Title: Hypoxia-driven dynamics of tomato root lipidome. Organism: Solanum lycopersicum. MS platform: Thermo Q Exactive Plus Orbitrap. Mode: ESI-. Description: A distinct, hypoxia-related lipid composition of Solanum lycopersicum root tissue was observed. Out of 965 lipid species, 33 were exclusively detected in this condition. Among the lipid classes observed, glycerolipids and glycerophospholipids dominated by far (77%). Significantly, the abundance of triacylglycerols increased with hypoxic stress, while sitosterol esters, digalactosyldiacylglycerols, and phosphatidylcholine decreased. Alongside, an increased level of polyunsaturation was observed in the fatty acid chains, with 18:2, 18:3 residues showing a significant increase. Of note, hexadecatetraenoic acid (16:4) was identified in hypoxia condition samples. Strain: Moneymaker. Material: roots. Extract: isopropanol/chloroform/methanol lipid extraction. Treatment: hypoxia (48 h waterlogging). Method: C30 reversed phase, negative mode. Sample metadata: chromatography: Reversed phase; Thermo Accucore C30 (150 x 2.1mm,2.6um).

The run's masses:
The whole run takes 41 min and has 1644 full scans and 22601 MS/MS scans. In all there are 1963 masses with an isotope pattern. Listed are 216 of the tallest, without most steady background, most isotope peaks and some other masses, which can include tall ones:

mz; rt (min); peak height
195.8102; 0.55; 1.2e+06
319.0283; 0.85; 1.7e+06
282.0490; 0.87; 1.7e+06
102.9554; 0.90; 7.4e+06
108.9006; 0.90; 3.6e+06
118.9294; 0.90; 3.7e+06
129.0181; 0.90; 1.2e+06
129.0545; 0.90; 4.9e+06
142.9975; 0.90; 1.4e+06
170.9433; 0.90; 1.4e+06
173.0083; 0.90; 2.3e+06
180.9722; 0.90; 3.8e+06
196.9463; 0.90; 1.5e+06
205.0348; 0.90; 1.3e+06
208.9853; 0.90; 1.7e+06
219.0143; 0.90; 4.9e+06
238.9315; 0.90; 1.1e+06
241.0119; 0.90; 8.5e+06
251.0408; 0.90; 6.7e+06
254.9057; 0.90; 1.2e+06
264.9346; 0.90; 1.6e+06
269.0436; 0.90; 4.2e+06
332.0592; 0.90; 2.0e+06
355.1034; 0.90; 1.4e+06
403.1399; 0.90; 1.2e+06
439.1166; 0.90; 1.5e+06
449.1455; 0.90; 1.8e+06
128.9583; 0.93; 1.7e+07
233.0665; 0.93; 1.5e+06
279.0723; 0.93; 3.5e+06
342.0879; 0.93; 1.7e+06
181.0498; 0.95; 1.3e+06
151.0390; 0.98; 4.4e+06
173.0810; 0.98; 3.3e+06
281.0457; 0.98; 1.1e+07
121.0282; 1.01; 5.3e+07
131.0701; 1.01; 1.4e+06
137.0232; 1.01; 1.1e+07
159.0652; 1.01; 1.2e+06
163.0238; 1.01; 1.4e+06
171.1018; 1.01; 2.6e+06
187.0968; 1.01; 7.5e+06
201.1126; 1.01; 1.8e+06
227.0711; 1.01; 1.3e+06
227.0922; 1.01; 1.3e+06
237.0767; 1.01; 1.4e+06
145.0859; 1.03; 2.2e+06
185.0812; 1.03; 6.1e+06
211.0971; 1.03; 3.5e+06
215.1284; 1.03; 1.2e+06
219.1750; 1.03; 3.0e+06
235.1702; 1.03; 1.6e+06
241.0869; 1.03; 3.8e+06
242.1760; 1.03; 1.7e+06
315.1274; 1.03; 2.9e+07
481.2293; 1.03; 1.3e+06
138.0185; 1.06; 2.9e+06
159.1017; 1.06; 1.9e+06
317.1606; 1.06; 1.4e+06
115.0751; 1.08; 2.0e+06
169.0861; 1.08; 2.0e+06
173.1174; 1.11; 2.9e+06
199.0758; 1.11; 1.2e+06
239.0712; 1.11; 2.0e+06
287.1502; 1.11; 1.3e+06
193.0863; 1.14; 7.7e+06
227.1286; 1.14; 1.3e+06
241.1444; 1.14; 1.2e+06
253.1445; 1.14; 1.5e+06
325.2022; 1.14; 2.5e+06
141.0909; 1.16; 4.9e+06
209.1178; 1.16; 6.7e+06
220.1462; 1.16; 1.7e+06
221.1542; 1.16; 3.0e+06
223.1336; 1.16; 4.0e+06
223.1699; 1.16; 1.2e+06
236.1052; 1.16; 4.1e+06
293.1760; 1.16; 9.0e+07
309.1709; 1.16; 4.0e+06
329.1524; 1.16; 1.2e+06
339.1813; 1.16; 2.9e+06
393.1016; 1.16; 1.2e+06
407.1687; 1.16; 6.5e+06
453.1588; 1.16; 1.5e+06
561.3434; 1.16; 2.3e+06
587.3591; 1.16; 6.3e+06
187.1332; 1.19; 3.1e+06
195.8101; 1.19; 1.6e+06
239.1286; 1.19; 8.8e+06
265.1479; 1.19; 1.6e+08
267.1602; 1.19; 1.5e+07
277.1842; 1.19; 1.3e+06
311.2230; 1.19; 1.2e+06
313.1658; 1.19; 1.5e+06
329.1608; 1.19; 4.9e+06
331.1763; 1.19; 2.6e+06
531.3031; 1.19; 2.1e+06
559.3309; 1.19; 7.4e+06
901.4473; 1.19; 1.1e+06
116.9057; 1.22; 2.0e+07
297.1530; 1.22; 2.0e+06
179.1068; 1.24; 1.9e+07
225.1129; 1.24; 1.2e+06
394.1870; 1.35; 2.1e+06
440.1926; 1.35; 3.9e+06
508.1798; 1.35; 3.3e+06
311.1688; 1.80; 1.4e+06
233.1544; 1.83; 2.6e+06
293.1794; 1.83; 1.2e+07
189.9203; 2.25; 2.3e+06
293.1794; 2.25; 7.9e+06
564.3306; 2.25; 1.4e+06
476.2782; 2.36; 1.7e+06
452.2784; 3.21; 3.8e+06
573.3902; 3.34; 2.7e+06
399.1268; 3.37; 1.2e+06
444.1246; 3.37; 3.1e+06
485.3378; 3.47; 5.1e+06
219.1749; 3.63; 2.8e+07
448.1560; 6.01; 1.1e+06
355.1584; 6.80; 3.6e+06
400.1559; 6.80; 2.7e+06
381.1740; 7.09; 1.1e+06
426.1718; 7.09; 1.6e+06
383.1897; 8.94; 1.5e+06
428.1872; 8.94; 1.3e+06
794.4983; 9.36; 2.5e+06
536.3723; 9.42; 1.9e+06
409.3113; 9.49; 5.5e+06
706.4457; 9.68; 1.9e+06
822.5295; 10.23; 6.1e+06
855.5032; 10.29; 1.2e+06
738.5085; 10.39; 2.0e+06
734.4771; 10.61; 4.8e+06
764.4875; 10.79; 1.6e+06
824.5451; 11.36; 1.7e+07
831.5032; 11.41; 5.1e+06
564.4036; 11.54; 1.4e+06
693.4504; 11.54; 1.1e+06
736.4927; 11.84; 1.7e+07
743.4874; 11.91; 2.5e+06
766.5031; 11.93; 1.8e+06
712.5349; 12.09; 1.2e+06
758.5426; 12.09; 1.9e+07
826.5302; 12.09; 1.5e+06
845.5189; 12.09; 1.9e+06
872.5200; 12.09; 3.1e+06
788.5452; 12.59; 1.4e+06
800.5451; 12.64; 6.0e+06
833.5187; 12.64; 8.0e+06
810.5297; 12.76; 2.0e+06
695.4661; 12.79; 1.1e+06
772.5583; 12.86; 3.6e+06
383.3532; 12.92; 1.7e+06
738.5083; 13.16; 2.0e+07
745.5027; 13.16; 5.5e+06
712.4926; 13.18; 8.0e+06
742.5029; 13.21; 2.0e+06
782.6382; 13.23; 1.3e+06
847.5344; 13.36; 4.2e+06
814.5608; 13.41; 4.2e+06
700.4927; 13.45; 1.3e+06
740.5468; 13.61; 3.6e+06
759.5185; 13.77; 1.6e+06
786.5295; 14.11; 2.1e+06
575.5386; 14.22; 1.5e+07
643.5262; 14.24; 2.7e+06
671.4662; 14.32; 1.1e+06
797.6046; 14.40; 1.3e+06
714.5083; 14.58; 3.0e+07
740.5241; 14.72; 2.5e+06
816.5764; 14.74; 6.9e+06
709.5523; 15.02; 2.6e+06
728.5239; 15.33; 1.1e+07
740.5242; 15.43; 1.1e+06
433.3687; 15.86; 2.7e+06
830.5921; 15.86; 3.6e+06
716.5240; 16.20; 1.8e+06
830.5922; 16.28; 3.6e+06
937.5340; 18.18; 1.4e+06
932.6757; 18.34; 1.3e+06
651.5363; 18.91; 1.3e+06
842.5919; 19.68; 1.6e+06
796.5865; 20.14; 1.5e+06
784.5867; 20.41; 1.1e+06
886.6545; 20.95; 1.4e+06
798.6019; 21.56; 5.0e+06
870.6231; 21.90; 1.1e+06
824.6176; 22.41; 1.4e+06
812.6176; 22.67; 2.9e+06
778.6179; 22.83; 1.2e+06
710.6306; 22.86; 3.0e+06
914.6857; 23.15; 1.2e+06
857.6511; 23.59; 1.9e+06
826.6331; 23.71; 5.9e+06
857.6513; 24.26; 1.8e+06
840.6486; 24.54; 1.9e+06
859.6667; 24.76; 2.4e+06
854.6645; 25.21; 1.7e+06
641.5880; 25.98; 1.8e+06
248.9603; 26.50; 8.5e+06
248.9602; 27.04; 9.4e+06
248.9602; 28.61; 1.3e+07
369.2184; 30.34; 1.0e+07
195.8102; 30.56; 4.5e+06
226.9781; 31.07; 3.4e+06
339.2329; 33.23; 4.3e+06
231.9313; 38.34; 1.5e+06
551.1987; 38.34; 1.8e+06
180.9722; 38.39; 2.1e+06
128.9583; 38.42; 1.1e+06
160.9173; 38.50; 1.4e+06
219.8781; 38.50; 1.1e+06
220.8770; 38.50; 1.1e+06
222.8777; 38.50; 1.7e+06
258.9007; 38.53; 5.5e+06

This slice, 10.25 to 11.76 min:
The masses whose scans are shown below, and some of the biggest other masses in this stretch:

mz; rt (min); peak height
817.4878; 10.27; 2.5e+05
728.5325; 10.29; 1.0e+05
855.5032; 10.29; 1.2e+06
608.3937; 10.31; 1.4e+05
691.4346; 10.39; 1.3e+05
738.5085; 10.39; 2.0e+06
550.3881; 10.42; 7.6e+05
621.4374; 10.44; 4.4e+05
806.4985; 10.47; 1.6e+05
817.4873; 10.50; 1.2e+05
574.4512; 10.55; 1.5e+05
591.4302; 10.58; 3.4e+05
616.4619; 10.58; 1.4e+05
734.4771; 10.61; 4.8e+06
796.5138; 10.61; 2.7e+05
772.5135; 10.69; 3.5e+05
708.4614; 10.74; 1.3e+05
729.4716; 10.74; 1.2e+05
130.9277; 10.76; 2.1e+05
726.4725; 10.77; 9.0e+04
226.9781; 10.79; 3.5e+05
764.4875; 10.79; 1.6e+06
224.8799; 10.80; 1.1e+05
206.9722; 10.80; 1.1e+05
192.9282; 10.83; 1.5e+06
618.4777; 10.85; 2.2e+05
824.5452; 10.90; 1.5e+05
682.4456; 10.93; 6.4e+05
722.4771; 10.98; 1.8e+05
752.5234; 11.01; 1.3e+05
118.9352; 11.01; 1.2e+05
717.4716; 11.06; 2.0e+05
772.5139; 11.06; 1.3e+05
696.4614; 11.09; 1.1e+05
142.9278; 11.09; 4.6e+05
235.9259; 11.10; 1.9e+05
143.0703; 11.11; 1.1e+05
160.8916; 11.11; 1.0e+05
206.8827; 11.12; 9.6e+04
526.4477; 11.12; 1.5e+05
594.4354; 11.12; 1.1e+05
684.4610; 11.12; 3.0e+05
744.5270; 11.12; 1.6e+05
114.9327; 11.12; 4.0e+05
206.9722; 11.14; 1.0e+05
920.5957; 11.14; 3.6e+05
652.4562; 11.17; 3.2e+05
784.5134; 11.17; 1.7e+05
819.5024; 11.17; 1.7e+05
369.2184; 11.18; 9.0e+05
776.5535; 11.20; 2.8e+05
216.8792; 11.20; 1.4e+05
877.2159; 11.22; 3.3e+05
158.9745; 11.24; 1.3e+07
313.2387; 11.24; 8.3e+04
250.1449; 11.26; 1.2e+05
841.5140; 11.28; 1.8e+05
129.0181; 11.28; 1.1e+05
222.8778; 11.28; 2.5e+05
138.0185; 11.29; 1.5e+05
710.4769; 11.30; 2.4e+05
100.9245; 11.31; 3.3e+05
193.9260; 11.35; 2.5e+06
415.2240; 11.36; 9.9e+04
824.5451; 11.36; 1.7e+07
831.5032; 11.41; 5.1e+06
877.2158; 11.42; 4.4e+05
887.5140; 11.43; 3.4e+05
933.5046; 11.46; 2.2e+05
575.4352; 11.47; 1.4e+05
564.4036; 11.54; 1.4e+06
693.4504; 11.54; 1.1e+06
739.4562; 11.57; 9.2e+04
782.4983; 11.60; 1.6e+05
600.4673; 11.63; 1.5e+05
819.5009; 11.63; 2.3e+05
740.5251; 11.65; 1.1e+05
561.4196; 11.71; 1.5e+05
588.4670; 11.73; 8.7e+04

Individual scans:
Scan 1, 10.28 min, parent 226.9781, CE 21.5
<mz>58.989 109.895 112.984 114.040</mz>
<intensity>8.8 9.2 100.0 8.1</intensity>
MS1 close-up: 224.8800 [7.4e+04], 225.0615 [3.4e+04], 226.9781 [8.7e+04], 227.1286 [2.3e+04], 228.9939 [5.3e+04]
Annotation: Reads as inorganic or metal-containing ion.

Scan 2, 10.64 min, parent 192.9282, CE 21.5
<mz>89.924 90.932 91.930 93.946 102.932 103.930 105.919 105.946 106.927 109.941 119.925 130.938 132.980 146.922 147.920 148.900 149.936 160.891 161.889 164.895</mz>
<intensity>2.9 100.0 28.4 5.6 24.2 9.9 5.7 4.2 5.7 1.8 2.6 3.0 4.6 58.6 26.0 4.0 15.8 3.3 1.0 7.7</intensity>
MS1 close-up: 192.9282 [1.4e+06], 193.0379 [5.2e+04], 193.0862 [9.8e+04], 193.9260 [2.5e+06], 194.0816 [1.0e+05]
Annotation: Reads as inorganic or metal-containing ion.

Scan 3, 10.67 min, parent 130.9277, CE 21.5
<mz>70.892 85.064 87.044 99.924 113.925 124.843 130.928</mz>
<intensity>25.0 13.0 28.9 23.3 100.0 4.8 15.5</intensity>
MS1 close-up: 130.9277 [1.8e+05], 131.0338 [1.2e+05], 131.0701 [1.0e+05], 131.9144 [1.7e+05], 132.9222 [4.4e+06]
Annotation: Reads as inorganic or metal-containing ion. The spectrum may be mixed.

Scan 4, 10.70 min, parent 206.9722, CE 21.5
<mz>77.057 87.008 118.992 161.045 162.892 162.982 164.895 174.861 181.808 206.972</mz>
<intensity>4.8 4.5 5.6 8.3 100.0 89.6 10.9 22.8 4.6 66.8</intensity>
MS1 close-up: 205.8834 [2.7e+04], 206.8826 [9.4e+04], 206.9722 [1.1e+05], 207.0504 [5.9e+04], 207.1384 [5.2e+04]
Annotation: Reads as inorganic or metal-containing ion. The spectrum may be mixed.

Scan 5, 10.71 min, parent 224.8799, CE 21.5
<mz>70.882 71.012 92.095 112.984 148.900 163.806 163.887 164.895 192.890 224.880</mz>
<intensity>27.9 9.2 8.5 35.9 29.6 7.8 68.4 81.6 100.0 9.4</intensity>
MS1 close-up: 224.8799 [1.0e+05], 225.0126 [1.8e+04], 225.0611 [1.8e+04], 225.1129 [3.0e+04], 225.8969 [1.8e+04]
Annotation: Reads as inorganic or metal-containing ion.

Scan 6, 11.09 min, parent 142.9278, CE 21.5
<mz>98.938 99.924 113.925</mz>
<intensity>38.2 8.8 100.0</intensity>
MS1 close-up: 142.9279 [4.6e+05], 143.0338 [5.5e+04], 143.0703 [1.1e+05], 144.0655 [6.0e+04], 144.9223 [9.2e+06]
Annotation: Reads as inorganic or metal-containing ion.

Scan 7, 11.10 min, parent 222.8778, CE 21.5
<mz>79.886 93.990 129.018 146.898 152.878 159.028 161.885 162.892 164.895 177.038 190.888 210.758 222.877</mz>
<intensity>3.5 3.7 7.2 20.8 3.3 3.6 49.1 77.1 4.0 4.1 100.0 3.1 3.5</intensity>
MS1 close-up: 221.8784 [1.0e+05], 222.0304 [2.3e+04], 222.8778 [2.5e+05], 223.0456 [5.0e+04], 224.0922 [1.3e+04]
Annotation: Reads as inorganic or metal-containing ion.

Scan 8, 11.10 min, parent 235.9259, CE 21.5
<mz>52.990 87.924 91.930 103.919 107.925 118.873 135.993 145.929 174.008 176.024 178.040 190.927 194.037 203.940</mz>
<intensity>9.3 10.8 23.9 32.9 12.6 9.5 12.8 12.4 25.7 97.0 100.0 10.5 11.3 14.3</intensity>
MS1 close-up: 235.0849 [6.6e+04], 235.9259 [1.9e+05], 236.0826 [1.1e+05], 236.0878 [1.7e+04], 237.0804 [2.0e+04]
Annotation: Reads as inorganic or metal-containing ion.

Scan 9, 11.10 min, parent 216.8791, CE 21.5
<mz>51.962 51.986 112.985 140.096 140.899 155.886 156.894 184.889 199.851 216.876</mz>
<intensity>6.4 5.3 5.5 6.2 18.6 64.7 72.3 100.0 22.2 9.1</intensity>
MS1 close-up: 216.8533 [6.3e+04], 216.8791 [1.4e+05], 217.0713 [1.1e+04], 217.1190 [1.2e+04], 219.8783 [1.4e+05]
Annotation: Reads as inorganic or metal-containing ion.

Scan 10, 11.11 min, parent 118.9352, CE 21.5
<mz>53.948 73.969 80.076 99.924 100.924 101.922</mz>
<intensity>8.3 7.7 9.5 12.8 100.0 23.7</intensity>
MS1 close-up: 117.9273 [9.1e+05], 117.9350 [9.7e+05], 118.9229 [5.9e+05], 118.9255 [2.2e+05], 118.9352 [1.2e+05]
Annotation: Reads as inorganic or metal-containing ion. A better scan would help confirm this. The spectrum may be mixed.

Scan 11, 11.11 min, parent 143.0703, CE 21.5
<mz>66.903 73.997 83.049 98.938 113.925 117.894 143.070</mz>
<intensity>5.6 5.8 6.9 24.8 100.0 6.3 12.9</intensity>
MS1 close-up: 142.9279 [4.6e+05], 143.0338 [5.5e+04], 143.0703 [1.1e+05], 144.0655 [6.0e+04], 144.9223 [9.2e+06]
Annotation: Reads as inorganic or metal-containing ion. The spectrum may be mixed.

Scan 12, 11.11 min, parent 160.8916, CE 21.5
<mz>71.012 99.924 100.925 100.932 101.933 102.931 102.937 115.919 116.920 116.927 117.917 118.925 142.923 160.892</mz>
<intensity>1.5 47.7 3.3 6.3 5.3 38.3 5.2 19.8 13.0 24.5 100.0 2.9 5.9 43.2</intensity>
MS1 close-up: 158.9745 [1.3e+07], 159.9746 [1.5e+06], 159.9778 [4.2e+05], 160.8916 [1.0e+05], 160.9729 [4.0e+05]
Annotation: Reads as inorganic or metal-containing ion. The spectrum may be mixed.

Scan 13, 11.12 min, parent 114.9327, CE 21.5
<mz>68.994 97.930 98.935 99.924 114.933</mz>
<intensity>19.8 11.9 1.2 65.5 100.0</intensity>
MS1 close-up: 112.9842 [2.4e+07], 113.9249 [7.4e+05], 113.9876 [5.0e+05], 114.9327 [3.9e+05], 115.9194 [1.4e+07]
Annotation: Reads as inorganic or metal-containing ion. A better scan would help confirm this.

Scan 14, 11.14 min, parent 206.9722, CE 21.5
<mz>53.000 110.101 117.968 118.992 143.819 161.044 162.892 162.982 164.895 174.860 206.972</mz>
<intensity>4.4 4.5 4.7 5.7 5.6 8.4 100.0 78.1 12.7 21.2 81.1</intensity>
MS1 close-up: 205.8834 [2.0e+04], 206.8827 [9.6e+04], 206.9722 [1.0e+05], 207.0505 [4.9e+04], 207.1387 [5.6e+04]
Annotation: Reads as inorganic or metal-containing ion. The spectrum may be mixed.

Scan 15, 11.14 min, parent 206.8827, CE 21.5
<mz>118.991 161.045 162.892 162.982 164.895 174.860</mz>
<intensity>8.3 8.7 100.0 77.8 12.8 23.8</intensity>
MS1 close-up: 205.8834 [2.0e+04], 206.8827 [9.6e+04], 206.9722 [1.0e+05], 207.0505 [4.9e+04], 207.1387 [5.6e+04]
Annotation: Reads as inorganic or metal-containing ion. The spectrum may be mixed.

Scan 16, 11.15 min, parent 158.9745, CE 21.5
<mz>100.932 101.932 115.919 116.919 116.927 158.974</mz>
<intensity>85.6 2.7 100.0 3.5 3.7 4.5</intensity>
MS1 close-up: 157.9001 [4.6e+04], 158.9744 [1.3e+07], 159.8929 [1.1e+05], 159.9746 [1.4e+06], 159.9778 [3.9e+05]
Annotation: Reads as inorganic or metal-containing ion.

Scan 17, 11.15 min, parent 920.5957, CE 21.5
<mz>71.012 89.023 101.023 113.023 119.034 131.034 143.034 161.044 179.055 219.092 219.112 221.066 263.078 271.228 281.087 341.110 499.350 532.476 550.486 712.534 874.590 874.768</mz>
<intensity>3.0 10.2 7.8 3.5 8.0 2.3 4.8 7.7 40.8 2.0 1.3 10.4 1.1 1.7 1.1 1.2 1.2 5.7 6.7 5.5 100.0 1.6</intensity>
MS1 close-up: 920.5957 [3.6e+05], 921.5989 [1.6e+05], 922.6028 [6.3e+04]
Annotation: Tentative composition C47H86NO16-.
Peak assignments: 179.055 C6H11O6- | 221.066 C8H13O7- | 550.486 C34H64NO4- | 874.590 C46H84NO14-

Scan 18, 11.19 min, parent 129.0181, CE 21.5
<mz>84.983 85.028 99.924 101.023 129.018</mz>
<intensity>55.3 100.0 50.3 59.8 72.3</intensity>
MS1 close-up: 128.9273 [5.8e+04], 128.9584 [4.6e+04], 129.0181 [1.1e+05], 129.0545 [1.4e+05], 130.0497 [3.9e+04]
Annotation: Reads as inorganic or metal-containing ion. A better scan would help confirm this. The spectrum may be mixed.

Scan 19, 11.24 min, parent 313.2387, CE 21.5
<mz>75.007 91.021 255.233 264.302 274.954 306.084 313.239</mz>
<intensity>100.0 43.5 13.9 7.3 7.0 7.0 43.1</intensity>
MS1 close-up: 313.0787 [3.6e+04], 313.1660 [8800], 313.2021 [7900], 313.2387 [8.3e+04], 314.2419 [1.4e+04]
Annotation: C18H33O4-; most likely C18H34O4 as [M-H]-. No structure assigned. Much of the strong signal is not assigned to this ion.

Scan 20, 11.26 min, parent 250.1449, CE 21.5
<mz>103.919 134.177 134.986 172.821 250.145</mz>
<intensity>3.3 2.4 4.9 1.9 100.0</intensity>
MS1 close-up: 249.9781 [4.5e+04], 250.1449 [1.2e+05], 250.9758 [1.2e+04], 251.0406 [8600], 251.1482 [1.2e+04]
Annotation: Reads as inorganic or metal-containing ion. A better scan would help confirm this.

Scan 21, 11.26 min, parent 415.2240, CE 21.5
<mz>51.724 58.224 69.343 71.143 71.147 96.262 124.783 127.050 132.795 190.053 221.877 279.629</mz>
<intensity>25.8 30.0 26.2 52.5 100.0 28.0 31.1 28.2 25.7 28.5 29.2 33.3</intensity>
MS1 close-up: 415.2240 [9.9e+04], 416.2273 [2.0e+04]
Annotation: Tentative composition C23H31N2O5-. This ion alone may not settle the call. Much of the strong signal is not assigned to this ion.

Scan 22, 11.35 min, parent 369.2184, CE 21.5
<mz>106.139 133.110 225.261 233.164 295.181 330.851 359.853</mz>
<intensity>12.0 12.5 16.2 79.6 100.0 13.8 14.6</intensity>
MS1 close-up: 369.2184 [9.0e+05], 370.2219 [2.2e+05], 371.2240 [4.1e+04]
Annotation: Tentative composition C22H29N2O3-. A better scan would help confirm this.

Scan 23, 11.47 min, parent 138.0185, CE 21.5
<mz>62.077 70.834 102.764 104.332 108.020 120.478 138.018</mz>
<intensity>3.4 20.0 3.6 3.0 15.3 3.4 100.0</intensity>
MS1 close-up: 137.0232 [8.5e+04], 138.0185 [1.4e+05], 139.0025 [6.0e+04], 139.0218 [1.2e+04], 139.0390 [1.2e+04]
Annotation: Reads as inorganic or metal-containing ion. A better scan would help confirm this.

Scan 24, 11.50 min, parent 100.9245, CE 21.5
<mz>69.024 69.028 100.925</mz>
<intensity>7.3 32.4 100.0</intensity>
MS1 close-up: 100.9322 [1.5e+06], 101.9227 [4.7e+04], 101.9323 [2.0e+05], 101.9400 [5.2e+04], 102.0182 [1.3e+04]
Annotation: Reads as inorganic or metal-containing ion. A better scan would help confirm this. The spectrum may be mixed.

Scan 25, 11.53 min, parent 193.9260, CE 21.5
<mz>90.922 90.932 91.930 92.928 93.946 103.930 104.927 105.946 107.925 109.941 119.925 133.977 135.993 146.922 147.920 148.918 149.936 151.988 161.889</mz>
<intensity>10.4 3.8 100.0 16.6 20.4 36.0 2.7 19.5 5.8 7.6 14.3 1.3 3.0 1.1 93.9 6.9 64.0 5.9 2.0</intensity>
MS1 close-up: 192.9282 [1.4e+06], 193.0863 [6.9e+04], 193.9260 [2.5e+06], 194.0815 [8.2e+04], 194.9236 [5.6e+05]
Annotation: Reads as inorganic or metal-containing ion.

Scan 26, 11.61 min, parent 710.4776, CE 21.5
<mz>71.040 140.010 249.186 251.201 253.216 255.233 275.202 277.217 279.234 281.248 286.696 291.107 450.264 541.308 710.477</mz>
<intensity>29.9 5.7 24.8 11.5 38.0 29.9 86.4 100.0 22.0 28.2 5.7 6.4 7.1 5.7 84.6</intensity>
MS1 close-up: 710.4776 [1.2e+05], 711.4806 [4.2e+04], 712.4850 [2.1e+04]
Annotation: Lipid: PE 34:4 (C39H70NO8P, [M-H]-). Only the total of carbons and double bonds is known.
Peak assignments: 249.186 C16H25O2- | 251.201 C16H27O2- | 253.216 C16H29O2- | 255.233 C16H31O2- | 275.202 C18H27O2- | 277.217 C18H29O2- | 279.234 C18H31O2- | 281.248 C18H33O2- | 710.477 C39H69NO8P- (precursor)

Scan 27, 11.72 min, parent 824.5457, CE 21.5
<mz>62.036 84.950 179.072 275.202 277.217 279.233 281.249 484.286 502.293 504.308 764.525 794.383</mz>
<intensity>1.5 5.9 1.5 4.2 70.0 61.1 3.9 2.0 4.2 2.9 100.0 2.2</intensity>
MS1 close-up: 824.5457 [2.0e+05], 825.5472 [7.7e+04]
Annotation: Fragments are those of a phosphatidylcholine. Mass fits PC 18:2_18:3, C44H78NO8P, as [M+HCOO]-. Double-bond positions are not determined.
Peak assignments: 275.202 C18H27O2- | 277.217 C18H29O2- | 279.233 C18H31O2- | 502.293 C25H45NO7P- | 764.525 C43H75NO8P-

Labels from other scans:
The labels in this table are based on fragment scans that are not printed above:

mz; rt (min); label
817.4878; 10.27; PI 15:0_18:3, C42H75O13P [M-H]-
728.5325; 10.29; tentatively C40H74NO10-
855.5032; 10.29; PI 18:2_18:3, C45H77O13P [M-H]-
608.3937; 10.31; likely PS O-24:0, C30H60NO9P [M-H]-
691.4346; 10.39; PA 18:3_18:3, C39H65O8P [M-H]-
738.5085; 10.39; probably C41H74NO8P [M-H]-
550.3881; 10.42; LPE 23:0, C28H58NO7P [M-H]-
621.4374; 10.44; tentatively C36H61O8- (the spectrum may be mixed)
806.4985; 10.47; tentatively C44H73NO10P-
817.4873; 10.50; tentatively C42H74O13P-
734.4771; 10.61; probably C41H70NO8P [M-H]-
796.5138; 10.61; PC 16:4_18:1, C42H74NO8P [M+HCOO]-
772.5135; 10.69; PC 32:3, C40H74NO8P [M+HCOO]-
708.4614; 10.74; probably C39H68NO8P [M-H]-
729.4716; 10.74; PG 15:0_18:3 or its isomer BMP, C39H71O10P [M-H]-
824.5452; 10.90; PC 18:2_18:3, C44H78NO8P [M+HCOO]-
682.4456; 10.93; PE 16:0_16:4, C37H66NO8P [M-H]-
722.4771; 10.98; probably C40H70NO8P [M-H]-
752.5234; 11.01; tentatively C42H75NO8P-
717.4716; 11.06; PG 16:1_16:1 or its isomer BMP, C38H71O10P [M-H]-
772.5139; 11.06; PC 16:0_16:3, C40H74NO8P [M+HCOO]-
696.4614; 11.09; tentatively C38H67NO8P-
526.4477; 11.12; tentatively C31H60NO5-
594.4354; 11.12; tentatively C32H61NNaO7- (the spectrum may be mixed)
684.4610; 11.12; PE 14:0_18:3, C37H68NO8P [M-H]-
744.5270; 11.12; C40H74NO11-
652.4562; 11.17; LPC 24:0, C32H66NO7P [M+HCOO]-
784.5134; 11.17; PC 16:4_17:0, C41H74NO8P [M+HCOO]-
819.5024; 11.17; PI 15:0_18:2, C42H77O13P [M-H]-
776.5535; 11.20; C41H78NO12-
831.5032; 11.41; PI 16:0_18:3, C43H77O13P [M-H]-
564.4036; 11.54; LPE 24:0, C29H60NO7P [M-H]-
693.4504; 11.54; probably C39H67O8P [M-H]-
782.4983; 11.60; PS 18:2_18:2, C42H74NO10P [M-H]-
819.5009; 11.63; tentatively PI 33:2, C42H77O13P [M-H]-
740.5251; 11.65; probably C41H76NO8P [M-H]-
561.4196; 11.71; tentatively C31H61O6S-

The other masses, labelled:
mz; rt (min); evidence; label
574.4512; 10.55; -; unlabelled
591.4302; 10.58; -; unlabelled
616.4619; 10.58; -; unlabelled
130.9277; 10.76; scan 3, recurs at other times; probably an inorganic or metal-containing ion (perhaps background, or a peak's tail)
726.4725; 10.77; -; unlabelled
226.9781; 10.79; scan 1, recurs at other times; probably an inorganic or metal-containing ion (perhaps background, or a peak's tail)
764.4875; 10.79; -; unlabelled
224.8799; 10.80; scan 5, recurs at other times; probably an inorganic or metal-containing ion (perhaps background, or a peak's tail)
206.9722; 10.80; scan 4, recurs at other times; probably an inorganic or metal-containing ion (perhaps background, or a peak's tail)
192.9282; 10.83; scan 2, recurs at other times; probably an inorganic or metal-containing ion (perhaps background, or a peak's tail)
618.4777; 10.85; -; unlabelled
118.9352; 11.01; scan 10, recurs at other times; probably an inorganic or metal-containing ion (perhaps background, or a peak's tail)
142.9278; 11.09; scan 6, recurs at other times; probably an inorganic or metal-containing ion (perhaps background, or a peak's tail)
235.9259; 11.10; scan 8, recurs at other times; probably an inorganic or metal-containing ion (perhaps background, or a peak's tail)
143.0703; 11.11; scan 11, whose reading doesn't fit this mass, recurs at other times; unlabelled (perhaps background, or a peak's tail)
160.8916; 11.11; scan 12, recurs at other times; probably an inorganic or metal-containing ion (perhaps background, or a peak's tail)
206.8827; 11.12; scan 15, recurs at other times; probably an inorganic or metal-containing ion (perhaps background, or a peak's tail)
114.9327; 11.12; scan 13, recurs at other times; probably an inorganic or metal-containing ion (perhaps background, or a peak's tail)
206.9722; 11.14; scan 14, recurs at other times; probably an inorganic or metal-containing ion (perhaps background, or a peak's tail)
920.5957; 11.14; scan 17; tentatively C47H86NO16-
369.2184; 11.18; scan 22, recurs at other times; tentatively C22H29N2O3- (perhaps background, or a peak's tail)
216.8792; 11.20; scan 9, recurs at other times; probably an inorganic or metal-containing ion (perhaps background, or a peak's tail)
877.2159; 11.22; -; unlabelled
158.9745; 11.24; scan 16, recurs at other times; probably an inorganic or metal-containing ion (perhaps background, or a peak's tail)
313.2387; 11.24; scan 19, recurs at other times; probably C18H34O4 [M-H]- (the spectrum may be mixed) (perhaps background, or a peak's tail)
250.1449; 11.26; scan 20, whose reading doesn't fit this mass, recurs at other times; unlabelled (perhaps background, or a peak's tail)
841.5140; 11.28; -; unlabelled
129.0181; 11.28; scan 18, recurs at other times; probably an inorganic or metal-containing ion (perhaps background, or a peak's tail)
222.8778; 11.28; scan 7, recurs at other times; probably an inorganic or metal-containing ion (perhaps background, or a peak's tail)
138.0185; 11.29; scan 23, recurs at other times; probably an inorganic or metal-containing ion (perhaps background, or a peak's tail)
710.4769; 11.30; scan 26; PE 34:4, C39H70NO8P [M-H]-
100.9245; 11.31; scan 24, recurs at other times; probably an inorganic or metal-containing ion (perhaps background, or a peak's tail)
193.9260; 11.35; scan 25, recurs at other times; probably an inorganic or metal-containing ion (perhaps background, or a peak's tail)
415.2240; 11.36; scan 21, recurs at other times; tentatively C23H31N2O5- (the spectrum may be mixed) (perhaps background, or a peak's tail)
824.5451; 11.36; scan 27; PC 18:2_18:3, C44H78NO8P [M+HCOO]-
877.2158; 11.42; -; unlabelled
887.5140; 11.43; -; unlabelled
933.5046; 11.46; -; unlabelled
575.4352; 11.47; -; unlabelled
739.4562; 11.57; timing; probably [M+HCOO]- of the molecule that gives 693.4504 (C39H67O8P)
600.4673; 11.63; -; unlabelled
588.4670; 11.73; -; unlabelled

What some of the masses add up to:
- At 11.54 min, 2 masses probably come from one molecule, C39H67O8P: 693.4504 [M-H]- and 739.4562 [M+HCOO]-.